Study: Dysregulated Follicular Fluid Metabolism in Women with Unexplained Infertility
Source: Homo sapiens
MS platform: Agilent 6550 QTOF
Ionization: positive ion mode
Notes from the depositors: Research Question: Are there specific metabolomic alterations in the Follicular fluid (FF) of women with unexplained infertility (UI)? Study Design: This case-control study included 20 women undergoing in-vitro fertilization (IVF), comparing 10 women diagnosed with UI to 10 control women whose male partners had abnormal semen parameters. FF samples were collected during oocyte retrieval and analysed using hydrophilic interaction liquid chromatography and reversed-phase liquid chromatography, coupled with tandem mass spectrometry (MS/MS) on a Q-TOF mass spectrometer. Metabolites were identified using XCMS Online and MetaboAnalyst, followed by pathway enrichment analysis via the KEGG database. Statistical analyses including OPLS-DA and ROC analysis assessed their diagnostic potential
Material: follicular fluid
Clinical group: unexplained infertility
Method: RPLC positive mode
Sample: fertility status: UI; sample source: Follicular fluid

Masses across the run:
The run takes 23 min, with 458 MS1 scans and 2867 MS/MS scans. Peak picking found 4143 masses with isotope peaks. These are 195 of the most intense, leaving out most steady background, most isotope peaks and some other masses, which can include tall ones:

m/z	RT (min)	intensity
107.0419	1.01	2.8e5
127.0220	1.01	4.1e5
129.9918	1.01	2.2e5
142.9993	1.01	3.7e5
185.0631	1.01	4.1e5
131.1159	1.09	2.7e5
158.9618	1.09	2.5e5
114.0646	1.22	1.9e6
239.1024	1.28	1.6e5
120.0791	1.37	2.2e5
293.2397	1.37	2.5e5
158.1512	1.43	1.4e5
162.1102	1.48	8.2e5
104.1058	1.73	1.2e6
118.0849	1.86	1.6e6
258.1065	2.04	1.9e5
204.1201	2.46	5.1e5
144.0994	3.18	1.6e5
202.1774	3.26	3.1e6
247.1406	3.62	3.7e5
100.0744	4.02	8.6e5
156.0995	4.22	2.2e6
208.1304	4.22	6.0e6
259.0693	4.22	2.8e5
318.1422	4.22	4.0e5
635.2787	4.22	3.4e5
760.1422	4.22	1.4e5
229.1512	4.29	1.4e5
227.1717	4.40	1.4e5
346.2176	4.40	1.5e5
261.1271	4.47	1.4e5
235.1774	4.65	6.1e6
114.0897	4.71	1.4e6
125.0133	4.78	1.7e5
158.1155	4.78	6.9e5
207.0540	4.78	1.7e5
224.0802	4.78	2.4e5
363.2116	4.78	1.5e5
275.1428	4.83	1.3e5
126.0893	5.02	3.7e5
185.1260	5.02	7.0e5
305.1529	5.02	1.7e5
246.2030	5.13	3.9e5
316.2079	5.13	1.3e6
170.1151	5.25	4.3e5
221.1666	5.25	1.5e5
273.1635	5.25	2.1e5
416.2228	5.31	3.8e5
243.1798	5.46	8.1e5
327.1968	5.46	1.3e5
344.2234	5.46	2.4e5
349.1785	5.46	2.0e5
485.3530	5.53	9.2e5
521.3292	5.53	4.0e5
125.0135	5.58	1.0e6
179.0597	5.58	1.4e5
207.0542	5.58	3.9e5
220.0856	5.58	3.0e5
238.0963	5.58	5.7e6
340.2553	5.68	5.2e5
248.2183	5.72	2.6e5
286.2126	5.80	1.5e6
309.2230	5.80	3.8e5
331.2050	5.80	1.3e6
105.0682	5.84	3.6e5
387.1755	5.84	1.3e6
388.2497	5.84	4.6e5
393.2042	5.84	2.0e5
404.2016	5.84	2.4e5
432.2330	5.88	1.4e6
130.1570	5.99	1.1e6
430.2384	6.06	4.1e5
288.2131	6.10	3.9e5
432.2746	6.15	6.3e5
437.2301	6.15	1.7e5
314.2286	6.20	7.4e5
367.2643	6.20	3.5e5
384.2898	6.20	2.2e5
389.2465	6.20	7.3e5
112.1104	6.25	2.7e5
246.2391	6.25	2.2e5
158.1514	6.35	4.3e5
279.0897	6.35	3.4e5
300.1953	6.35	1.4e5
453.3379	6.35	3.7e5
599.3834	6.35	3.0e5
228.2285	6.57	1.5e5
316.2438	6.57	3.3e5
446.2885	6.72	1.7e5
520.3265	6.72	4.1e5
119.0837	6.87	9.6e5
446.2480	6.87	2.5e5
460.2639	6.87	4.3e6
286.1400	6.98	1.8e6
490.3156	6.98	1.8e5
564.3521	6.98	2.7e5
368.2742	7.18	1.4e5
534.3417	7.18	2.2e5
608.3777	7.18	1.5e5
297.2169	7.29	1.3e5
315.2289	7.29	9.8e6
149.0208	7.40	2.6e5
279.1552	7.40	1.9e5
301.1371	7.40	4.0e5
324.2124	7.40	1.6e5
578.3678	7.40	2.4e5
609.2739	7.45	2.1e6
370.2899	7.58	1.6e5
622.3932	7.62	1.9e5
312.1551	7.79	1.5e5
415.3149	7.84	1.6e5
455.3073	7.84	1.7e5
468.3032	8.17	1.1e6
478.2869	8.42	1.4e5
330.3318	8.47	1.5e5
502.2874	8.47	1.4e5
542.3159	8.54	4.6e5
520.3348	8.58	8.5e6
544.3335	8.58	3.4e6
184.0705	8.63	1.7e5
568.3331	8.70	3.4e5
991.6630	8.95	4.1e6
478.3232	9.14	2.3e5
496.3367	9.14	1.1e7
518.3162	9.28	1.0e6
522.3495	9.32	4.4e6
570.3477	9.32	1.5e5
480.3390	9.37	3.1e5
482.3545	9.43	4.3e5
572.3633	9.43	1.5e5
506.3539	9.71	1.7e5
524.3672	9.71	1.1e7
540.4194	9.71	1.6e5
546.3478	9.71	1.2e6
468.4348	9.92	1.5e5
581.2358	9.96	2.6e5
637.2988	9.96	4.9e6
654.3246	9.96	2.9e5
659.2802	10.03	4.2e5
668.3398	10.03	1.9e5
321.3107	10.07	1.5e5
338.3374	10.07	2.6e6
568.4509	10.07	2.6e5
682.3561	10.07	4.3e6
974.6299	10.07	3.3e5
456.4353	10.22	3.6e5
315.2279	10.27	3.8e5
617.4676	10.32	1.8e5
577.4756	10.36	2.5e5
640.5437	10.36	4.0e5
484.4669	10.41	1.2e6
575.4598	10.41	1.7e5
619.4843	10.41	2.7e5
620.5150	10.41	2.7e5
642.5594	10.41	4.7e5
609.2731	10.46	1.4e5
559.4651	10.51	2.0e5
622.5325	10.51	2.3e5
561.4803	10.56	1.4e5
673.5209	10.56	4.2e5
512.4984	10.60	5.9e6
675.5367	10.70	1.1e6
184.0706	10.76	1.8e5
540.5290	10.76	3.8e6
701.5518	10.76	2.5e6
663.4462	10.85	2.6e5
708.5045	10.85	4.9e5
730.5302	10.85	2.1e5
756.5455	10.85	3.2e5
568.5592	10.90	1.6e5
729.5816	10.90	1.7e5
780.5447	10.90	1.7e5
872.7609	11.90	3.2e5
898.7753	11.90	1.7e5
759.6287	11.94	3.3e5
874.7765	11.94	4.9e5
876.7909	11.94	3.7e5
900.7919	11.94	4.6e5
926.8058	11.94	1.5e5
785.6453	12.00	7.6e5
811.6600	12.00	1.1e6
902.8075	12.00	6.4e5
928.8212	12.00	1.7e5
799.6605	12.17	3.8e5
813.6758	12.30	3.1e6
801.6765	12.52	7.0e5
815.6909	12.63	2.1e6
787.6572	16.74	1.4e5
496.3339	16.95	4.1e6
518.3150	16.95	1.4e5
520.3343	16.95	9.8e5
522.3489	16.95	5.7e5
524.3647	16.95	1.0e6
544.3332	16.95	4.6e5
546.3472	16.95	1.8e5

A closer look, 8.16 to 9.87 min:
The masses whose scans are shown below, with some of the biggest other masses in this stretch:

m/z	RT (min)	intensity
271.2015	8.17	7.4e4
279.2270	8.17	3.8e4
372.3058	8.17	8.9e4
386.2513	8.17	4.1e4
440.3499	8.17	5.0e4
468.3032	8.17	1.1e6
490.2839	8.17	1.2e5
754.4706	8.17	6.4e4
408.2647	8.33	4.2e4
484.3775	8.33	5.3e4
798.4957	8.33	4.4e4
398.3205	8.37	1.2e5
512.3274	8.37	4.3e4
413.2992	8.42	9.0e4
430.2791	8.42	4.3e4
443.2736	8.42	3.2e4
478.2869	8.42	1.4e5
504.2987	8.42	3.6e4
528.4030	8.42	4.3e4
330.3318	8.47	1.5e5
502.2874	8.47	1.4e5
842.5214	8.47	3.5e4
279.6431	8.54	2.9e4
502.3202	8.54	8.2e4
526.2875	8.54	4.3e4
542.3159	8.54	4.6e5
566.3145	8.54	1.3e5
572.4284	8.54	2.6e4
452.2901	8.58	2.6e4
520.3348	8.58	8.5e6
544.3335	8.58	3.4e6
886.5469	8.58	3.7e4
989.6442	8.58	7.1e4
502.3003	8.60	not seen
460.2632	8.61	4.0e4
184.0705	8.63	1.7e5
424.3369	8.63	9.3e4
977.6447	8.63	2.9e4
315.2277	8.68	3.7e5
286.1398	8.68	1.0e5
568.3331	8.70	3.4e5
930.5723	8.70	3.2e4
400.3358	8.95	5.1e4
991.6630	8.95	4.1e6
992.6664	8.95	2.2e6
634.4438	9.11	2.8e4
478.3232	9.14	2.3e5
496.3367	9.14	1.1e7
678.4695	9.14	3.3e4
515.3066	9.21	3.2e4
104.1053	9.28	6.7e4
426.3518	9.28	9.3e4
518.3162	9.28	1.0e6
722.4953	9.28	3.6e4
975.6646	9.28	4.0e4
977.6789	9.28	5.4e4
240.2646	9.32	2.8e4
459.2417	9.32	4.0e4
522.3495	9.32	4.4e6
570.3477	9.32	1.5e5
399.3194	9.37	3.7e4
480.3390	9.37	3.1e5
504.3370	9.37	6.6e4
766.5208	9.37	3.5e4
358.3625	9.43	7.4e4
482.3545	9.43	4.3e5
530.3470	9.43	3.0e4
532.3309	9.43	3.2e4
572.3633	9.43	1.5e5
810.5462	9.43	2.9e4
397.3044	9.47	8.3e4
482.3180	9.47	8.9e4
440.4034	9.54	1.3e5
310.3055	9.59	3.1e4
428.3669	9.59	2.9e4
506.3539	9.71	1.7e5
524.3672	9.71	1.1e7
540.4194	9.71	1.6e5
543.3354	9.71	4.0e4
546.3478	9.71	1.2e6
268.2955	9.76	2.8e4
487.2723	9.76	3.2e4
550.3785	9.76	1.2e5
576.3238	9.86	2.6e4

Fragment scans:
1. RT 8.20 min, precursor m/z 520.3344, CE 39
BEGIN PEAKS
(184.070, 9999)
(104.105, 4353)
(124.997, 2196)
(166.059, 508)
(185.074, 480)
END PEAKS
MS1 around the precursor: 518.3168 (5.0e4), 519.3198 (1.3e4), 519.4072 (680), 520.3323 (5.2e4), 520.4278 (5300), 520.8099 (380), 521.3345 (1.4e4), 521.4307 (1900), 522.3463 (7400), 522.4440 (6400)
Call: Composition C26H51NO7P+; not identified further. This scan alone may not settle the call.

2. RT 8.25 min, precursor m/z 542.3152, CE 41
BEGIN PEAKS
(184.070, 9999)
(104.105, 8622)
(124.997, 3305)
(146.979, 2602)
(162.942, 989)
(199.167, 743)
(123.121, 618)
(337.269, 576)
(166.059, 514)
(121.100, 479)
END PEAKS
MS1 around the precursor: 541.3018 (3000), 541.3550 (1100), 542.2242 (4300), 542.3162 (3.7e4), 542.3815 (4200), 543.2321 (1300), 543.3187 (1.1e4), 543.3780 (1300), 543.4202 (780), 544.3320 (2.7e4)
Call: Assigned ions: 199.167 C12H23O2+, 162.942 C3O6P+, 121.100 C9H13+, 104.105 C5H14NO+. Composition C26H50NNaO7P+; not identified further.

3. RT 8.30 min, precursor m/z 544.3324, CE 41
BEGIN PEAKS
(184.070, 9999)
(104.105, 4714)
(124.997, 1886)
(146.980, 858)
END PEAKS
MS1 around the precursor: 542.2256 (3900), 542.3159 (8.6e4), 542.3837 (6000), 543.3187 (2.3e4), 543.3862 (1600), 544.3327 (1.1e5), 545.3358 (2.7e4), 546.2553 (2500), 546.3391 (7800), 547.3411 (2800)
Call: Best ion formula, uncertain: C28H51NO7P+. This scan alone may not settle the call.

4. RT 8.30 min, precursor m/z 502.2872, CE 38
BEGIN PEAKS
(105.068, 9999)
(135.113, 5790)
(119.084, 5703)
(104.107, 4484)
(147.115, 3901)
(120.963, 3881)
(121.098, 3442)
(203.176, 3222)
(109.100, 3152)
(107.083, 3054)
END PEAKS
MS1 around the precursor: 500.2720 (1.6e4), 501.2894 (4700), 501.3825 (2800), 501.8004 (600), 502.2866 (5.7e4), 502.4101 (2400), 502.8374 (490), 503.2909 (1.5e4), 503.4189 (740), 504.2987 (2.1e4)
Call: Fragments with one fitting formula: 119.084 C9H11+, 109.100 C8H13+. No formula scored well. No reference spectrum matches.

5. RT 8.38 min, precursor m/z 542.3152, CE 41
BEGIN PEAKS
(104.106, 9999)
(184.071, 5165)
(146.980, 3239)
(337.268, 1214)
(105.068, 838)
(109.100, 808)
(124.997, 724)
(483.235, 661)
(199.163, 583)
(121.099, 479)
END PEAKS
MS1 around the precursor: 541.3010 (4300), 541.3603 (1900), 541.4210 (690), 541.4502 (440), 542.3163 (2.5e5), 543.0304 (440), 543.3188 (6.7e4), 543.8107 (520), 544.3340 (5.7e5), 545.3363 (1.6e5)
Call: Fragments: 337.268 C19H38NaO3+, 146.980 C2H5NaO4P+, 109.100 C8H13+, 104.106 C5H14NO+. Likely the lipid LPC 18:2 (C26H50NO7P, [M+Na]+). (p = 0.79)

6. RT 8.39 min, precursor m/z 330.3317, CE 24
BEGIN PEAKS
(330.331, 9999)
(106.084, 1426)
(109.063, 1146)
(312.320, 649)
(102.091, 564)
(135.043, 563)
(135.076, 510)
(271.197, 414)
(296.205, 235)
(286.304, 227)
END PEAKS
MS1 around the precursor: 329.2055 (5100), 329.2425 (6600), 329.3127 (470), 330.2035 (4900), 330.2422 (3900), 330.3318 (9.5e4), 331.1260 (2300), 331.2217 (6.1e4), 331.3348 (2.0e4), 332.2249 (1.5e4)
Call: Mass differences fit H2O to 312.320. No formula scored well. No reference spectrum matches.

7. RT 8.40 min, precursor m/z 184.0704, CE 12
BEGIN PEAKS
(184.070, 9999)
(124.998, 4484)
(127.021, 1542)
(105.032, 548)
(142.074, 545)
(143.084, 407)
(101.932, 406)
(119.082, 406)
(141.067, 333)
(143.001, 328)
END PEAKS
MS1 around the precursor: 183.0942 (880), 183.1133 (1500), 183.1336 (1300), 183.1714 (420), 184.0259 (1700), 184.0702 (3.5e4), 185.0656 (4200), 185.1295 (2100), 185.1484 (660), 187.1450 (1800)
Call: Mass differences fit C3H9N to 124.998. No formula scored well. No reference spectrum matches.

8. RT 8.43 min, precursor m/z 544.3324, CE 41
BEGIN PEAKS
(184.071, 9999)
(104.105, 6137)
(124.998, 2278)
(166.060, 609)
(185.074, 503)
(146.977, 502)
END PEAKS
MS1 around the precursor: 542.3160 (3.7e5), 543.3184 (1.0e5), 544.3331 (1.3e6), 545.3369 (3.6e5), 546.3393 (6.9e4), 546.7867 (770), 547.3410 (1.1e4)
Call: Assigned product ions: 124.998 C2H6O4P+, 104.105 C5H14NO+. Likely the lipid LPC 20:4 (C28H50NO7P, [M+H]+). (p = 0.89)

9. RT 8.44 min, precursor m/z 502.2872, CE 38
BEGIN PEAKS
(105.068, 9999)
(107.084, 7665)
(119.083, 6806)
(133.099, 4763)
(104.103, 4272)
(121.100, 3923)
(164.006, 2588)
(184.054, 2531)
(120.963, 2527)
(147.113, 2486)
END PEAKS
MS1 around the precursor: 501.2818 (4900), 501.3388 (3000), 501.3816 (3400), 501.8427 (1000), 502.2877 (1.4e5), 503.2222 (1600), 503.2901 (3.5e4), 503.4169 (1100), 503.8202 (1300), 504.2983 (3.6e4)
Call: Fragments with one fitting formula: 133.099 C10H13+, 121.100 C9H13+. No formula scored well. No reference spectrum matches.

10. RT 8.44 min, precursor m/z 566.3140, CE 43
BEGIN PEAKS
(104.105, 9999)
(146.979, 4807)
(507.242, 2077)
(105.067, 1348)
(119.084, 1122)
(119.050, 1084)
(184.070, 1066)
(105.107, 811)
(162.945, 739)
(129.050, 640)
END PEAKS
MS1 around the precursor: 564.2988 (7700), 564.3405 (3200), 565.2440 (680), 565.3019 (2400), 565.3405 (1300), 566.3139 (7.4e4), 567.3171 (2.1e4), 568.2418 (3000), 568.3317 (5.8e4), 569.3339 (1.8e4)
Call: Elutes with scan 8, and together they fit one molecule, C28H50NO7P, as [M+H]+ there and [M+Na]+ here. So this ion is probably C28H50NNaO7P+.

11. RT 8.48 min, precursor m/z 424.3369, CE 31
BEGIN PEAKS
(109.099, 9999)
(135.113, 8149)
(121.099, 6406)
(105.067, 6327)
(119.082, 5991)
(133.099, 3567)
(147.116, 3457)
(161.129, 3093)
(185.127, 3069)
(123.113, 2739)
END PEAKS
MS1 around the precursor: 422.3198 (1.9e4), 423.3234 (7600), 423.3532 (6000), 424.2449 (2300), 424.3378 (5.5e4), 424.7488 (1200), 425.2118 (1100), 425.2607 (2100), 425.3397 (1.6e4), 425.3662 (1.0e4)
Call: Best ion formula, uncertain: C25H46NO4+. This scan alone may not settle the call. Much of the strong signal is not assigned to this ion.

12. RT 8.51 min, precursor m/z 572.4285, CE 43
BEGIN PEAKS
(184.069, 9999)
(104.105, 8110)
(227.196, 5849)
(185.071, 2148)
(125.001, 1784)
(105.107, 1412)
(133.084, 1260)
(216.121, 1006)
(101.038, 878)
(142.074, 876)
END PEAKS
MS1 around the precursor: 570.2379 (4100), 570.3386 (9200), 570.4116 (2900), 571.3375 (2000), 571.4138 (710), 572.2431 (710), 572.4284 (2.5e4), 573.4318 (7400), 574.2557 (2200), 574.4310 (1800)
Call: Fragments with one fitting formula: 101.038 C8H5+. No formula scored well. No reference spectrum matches.

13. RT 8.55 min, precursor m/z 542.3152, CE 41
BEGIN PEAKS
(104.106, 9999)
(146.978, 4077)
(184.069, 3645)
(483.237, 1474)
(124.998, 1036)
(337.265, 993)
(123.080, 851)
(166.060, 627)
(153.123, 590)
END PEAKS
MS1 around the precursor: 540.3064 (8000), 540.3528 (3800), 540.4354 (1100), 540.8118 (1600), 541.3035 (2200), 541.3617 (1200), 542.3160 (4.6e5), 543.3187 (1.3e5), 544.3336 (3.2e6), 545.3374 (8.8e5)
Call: Assigned ions: 153.123 C8H18NaO+, 123.080 C8H11O+, 104.106 C5H14NO+. Likely the lipid LPC 18:2 (C26H50NO7P, [M+Na]+). (p = 0.79)

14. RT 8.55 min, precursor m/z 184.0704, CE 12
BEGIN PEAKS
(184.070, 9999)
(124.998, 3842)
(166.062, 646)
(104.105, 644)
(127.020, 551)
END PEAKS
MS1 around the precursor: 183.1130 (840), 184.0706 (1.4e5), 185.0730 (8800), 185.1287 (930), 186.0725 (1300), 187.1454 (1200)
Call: Mass differences fit C3H9N to 124.998. Candidate ion formulas, none certain: C7H10N3O3+, score 0.74. If right, neutral C7H9N3O3, [M+H]+. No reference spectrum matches.

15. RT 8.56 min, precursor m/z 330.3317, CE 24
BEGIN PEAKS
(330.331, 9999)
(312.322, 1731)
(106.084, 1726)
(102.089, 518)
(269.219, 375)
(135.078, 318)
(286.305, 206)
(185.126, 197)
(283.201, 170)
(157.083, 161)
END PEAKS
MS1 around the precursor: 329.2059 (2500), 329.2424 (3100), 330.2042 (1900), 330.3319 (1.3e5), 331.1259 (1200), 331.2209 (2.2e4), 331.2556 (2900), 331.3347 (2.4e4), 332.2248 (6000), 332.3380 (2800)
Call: Mass differences fit H2O to 312.322. No formula scored well. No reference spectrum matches.

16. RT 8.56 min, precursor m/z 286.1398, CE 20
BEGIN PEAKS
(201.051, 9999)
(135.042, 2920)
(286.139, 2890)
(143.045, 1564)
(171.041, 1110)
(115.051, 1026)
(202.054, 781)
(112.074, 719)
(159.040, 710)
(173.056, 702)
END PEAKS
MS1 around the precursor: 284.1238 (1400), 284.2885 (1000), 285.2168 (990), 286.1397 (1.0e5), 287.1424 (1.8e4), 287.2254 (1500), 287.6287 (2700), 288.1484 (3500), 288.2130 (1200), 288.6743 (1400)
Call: Composition C17H20NO3+; not identified further. This scan alone may not settle the call. Much of the strong signal is not assigned to this ion.

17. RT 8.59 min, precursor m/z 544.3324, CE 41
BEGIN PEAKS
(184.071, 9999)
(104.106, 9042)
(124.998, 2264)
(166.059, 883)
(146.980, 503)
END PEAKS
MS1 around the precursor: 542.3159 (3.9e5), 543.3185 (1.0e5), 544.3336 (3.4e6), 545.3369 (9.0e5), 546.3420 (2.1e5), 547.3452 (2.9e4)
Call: Assigned ions: 184.071 C5H15NO4P+, 124.998 C2H6O4P+, 104.106 C5H14NO+. Likely the lipid LPC 20:4 (C28H50NO7P, [M+H]+). (p = 0.79)

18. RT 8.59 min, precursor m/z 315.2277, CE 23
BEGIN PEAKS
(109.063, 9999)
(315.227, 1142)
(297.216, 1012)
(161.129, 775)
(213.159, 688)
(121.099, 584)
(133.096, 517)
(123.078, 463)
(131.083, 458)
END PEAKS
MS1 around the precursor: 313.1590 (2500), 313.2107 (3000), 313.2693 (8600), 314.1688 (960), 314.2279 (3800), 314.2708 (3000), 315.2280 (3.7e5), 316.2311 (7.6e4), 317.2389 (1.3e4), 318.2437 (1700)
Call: Mass differences fit H2O to 297.216. Best ion formula, uncertain: C21H31O2+. May be an in-source fragment. Much of the strong signal is not assigned to this ion.

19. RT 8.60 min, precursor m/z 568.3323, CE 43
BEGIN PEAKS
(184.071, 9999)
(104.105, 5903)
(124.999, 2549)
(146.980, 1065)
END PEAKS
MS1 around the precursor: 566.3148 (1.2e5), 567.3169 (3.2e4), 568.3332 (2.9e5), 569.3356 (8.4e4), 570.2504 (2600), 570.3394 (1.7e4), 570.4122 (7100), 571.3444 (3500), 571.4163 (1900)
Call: Assigned ions: 184.071 C5H15NO4P+, 124.999 C2H6O4P+, 104.105 C5H14NO+. C30H51NO7P+; most likely C30H50NO7P as [M+H]+. No structure assigned. (p = 0.83) Class: Glycerophospholipids.

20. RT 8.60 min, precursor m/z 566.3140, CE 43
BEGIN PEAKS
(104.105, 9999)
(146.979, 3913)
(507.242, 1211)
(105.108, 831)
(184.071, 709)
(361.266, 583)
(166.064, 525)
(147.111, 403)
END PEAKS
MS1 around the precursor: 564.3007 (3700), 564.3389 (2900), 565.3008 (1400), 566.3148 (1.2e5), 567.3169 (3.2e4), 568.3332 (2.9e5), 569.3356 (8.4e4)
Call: Appears at about the same time as scan 8, and together they fit one molecule, C28H50NO7P, as [M+H]+ there and [M+Na]+ here. Mass differences fit C3H9N to 507.242. Fragment formulas: 507.242 C25H41NaO7P+, 104.105 C5H14NO+. Tentatively the lipid LPC 20:4 (C28H50NO7P, [M+Na]+). (p = 0.61)

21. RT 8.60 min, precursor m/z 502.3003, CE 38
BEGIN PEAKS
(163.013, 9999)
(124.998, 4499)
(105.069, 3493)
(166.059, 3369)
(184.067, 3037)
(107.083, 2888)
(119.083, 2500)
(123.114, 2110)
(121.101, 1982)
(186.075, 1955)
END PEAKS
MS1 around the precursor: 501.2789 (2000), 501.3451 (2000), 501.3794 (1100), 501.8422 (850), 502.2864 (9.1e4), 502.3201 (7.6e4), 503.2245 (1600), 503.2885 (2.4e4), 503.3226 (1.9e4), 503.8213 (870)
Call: Fragments with one fitting formula: 121.101 C9H13+, 105.069 C8H9+. No formula scored well. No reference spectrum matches.

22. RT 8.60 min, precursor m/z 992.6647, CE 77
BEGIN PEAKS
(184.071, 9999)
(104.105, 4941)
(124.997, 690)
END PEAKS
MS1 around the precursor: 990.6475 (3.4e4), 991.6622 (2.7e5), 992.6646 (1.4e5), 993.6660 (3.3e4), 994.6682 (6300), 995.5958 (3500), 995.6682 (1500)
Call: Best ion formula, uncertain: C48H101N2O14P2+. The selected precursor is its M+1 isotope peak. (p = 0.69)

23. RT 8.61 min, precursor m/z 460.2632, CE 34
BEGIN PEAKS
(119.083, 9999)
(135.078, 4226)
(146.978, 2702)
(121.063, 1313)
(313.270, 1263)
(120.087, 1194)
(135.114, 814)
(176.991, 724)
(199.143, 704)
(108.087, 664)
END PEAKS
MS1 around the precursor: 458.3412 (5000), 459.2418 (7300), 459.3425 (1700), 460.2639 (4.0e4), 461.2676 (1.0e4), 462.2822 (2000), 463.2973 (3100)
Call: Best ion formula, uncertain: C26H38NO6+. This scan alone may not settle the call. Much of the strong signal is not assigned to this ion.

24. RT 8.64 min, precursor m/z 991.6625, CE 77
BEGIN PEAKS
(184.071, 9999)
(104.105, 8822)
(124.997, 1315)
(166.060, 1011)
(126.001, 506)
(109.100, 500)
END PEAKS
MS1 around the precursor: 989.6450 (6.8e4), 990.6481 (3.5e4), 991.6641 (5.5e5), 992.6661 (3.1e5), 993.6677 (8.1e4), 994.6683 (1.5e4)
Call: Tentatively the lipid LPC 16:0 (C24H50NO7P, [2M+H]+). This ion alone may not settle the call. (p = 0.61)

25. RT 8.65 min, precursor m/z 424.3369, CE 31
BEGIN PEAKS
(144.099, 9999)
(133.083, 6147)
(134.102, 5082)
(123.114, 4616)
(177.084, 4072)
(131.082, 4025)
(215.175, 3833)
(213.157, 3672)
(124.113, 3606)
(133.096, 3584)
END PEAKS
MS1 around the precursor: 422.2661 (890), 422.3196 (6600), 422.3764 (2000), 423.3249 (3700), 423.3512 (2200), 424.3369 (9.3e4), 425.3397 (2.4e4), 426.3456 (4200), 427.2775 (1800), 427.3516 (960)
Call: Best ion formula, uncertain: C25H46NO4+. This scan alone may not settle the call. Much of the strong signal is not assigned to this ion.

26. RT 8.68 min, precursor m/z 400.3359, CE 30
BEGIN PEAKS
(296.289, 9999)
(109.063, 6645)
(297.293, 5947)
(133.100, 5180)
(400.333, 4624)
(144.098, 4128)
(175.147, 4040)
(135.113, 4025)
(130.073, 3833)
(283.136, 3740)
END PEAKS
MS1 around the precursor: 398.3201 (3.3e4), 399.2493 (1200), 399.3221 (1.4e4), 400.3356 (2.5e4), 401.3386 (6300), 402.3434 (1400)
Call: Fragments with one fitting formula: 133.100 C10H13+. No formula scored well. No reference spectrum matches.

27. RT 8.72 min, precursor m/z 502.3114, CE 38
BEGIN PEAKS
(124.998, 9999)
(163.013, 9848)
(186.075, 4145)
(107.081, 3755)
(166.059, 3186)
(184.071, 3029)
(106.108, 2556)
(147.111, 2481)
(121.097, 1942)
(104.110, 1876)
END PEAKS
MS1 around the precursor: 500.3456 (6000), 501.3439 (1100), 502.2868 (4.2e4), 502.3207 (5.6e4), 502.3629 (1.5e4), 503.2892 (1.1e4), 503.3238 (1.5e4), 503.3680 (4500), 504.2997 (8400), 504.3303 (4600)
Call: Fragments with one fitting formula: 147.111 C6H15N2O2+. No formula scored well. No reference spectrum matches.

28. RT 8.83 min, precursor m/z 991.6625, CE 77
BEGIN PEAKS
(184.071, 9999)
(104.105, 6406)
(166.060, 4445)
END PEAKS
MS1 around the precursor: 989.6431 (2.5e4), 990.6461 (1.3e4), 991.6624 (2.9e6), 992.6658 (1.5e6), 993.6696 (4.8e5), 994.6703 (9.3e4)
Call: Best ion formula, uncertain: C48H101N2O14P2+. This ion alone may not settle the call.

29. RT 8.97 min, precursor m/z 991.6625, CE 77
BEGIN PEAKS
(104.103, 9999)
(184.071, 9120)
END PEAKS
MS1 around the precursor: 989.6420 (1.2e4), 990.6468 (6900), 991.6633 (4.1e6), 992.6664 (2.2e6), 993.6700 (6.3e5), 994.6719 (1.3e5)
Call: Best ion formula, uncertain: C48H101N2O14P2+. This ion alone may not settle the call. Much of the strong signal is not assigned to this ion.

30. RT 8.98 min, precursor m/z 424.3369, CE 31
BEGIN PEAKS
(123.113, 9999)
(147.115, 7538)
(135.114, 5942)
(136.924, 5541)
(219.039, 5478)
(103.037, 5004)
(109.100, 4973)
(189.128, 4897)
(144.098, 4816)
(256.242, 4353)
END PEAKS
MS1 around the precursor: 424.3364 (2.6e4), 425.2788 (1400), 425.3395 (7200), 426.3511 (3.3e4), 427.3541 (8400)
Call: Best ion formula, uncertain: C25H46NO4+. This scan alone may not settle the call. Much of the strong signal is not assigned to this ion.

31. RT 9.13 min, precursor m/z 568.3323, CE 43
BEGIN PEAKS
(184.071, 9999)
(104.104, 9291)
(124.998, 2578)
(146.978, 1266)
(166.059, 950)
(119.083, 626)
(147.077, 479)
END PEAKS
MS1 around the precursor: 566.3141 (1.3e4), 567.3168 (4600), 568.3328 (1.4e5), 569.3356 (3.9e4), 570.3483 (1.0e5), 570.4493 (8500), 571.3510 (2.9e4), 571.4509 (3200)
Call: Composition C28H52NNaO7P+; not identified further. (p = 0.98) Class: Glycerophospholipids. This ion alone may not settle the call.

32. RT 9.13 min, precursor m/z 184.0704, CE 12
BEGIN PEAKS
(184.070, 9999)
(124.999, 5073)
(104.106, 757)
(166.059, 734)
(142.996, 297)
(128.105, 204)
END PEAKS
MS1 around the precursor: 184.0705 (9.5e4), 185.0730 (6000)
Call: Mass differences fit H2O to 166.059. Best ion formula, uncertain: C7H10N3O3+. This scan alone may not settle the call.

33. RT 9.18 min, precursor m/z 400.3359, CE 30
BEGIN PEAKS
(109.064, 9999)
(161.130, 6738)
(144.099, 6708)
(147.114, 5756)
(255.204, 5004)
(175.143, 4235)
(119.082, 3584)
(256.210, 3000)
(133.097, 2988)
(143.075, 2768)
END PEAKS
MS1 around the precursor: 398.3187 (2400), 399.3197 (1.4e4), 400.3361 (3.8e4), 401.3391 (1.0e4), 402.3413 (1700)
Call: No formula scored well. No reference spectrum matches.

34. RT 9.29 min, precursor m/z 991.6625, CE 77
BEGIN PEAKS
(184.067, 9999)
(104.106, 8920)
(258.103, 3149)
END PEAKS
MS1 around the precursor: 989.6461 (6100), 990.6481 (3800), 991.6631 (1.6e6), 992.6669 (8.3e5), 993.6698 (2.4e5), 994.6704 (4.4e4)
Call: Tentatively the lipid LPC 16:0 (C24H50NO7P, [2M+H]+). This ion alone may not settle the call. (p = 0.52)

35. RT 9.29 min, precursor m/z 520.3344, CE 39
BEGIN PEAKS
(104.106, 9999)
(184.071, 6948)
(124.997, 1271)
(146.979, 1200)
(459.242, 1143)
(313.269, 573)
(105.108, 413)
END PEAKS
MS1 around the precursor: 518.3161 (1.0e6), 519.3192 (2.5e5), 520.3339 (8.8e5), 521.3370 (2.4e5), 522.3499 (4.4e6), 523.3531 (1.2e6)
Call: This mass peaks at the same time as that of scan 5, and together they fit one molecule, C26H50NO7P, as [M+Na]+ there and [M+H]+ here. So this ion is probably C26H51NO7P+.

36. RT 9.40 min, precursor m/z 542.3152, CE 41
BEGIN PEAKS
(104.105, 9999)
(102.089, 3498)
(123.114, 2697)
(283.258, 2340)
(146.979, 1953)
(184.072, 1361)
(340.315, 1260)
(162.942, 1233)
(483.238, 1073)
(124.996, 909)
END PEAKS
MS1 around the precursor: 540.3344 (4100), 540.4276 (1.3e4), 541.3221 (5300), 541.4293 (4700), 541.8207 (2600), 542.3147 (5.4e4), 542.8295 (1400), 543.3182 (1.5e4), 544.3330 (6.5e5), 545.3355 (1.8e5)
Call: Best ion formula, uncertain: C26H50NNaO7P+. This scan alone may not settle the call.

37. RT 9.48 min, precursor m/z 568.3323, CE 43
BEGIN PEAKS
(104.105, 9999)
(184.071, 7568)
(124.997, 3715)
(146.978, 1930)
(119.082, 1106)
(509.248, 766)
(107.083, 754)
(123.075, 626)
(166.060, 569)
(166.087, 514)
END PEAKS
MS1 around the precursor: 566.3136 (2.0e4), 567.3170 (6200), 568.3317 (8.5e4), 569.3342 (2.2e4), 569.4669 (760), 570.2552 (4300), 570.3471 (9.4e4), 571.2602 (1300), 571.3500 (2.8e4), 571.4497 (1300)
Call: Tentatively the lipid LPC 22:6 (C30H50NO7P, [M+H]+). This scan alone may not settle the call. (p = 0.68)

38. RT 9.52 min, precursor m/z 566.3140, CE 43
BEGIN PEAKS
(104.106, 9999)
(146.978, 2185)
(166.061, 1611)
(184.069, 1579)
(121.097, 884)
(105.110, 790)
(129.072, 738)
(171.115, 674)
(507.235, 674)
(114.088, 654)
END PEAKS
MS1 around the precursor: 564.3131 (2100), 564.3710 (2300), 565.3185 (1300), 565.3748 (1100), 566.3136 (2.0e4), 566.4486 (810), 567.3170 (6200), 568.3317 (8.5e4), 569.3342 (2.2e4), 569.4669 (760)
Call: This mass peaks at the same time as that of scan 8, and together they fit one molecule, C28H50NO7P, as [M+H]+ there and [M+Na]+ here. That would make the ion C28H50NNaO7P+.

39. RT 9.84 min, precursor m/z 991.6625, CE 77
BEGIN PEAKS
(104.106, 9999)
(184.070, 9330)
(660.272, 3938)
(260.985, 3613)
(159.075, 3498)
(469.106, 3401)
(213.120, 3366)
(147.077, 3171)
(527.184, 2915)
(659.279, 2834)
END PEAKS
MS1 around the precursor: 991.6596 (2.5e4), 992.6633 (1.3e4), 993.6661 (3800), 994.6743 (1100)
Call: Best ion formula, uncertain: C48H101N2O14P2+. This ion alone may not settle the call.

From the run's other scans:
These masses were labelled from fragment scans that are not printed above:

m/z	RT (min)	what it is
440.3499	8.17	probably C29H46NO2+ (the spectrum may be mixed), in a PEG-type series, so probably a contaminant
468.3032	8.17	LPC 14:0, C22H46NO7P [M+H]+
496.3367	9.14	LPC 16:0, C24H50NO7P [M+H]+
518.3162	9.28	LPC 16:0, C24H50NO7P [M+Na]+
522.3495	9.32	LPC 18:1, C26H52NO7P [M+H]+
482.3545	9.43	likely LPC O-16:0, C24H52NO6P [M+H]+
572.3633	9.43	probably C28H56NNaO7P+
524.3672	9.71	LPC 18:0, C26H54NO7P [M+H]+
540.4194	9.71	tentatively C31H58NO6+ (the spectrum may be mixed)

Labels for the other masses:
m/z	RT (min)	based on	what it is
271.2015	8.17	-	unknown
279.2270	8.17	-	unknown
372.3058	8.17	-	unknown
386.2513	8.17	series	likely an ethoxylated polymer, one of a series 44.026 Da apart in neutral mass
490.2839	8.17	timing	probably [M+Na]+ of the molecule that gives 468.3032 (LPC 14:0)
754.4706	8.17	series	likely an ethoxylated polymer, one of a series 44.026 Da apart in neutral mass
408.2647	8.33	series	likely an ethoxylated polymer, one of a series 44.026 Da apart in neutral mass
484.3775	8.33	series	likely an ethoxylated polymer, one of a series 44.026 Da apart in neutral mass
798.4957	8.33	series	likely an ethoxylated polymer, one of a series 44.026 Da apart in neutral mass
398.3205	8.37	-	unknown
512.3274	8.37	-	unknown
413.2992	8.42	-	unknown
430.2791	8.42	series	likely an ethoxylated polymer, one of a series 44.026 Da apart in neutral mass
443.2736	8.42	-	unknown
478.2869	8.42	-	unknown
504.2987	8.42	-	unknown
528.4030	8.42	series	likely an ethoxylated polymer, one of a series 44.026 Da apart in neutral mass
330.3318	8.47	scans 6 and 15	unknown
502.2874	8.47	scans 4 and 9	unknown
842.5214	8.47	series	likely an ethoxylated polymer, one of a series 44.026 Da apart in neutral mass
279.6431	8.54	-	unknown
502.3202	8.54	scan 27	unknown
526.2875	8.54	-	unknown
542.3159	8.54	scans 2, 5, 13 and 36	likely LPC 18:2, C26H50NO7P [M+Na]+
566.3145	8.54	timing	probably [M+Na]+ of the molecule that gives 544.3335 (likely LPC 20:4)
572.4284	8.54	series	likely an ethoxylated polymer, one of a series 44.026 Da apart in neutral mass
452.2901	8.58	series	likely an ethoxylated polymer, one of a series 44.026 Da apart in neutral mass
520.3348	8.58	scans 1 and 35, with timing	probably [M+H]+ of the molecule that gives 542.3159 (likely LPC 18:2)
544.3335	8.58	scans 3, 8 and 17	likely LPC 20:4, C28H50NO7P [M+H]+
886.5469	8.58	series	likely an ethoxylated polymer, one of a series 44.026 Da apart in neutral mass
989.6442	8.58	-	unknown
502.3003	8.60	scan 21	unknown
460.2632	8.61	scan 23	tentatively C26H38NO6+ (the spectrum may be mixed)
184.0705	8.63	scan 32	tentatively C7H10N3O3+
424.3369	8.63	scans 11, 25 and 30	tentatively C25H46NO4+ (the spectrum may be mixed)
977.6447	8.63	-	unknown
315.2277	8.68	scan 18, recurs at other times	tentatively C21H31O2+ (the spectrum may be mixed) (perhaps background, or a peak's tail)
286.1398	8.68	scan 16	probably C17H20NO3+ (the spectrum may be mixed)
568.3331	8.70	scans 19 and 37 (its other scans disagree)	tentatively LPC 22:6, C30H50NO7P [M+H]+
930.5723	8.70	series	likely an ethoxylated polymer, one of a series 44.026 Da apart in neutral mass
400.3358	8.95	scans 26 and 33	unknown
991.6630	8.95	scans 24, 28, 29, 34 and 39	tentatively LPC 16:0, C24H50NO7P [2M+H]+
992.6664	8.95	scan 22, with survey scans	probably an isotope peak of 991.6630
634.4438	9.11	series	likely an ethoxylated polymer, one of a series 44.026 Da apart in neutral mass
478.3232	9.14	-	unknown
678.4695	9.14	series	likely an ethoxylated polymer, one of a series 44.026 Da apart in neutral mass
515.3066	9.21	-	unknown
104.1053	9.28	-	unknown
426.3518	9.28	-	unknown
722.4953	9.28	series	likely an ethoxylated polymer, one of a series 44.026 Da apart in neutral mass
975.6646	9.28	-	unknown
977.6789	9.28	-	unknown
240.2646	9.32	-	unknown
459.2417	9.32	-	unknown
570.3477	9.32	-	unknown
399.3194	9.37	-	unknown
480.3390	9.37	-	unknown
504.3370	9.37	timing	probably [M+Na]+ of the molecule that gives 482.3545 (likely LPC O-16:0)
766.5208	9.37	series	likely an ethoxylated polymer, one of a series 44.026 Da apart in neutral mass
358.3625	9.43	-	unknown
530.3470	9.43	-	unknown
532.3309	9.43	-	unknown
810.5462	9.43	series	likely an ethoxylated polymer, one of a series 44.026 Da apart in neutral mass
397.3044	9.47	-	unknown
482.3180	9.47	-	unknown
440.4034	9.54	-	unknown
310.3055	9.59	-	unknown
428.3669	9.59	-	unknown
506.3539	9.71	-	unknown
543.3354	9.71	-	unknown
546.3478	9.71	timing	probably [M+Na]+ of the molecule that gives 524.3672 (LPC 18:0)
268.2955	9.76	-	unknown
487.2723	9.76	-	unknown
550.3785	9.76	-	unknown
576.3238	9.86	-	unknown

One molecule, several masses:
- At 8.17 min, 2 masses probably come from one molecule, LPC 14:0 (C22H46NO7P): 468.3032 [M+H]+ and 490.2839 [M+Na]+.
- At 8.54 min, 2 masses probably come from one molecule, likely LPC 18:2 (C26H50NO7P): 542.3159 [M+Na]+ and 520.3348 [M+H]+.
- At 8.58 min, 2 masses probably come from one molecule, likely LPC 20:4 (C28H50NO7P): 544.3335 [M+H]+ and 566.3145 [M+Na]+.
- At 9.43 min, 2 masses probably come from one molecule, likely LPC O-16:0 (C24H52NO6P): 482.3545 [M+H]+ and 504.3370 [M+Na]+.
- At 9.71 min, 2 masses probably come from one molecule, LPC 18:0 (C26H54NO7P): 524.3672 [M+H]+ and 546.3478 [M+Na]+.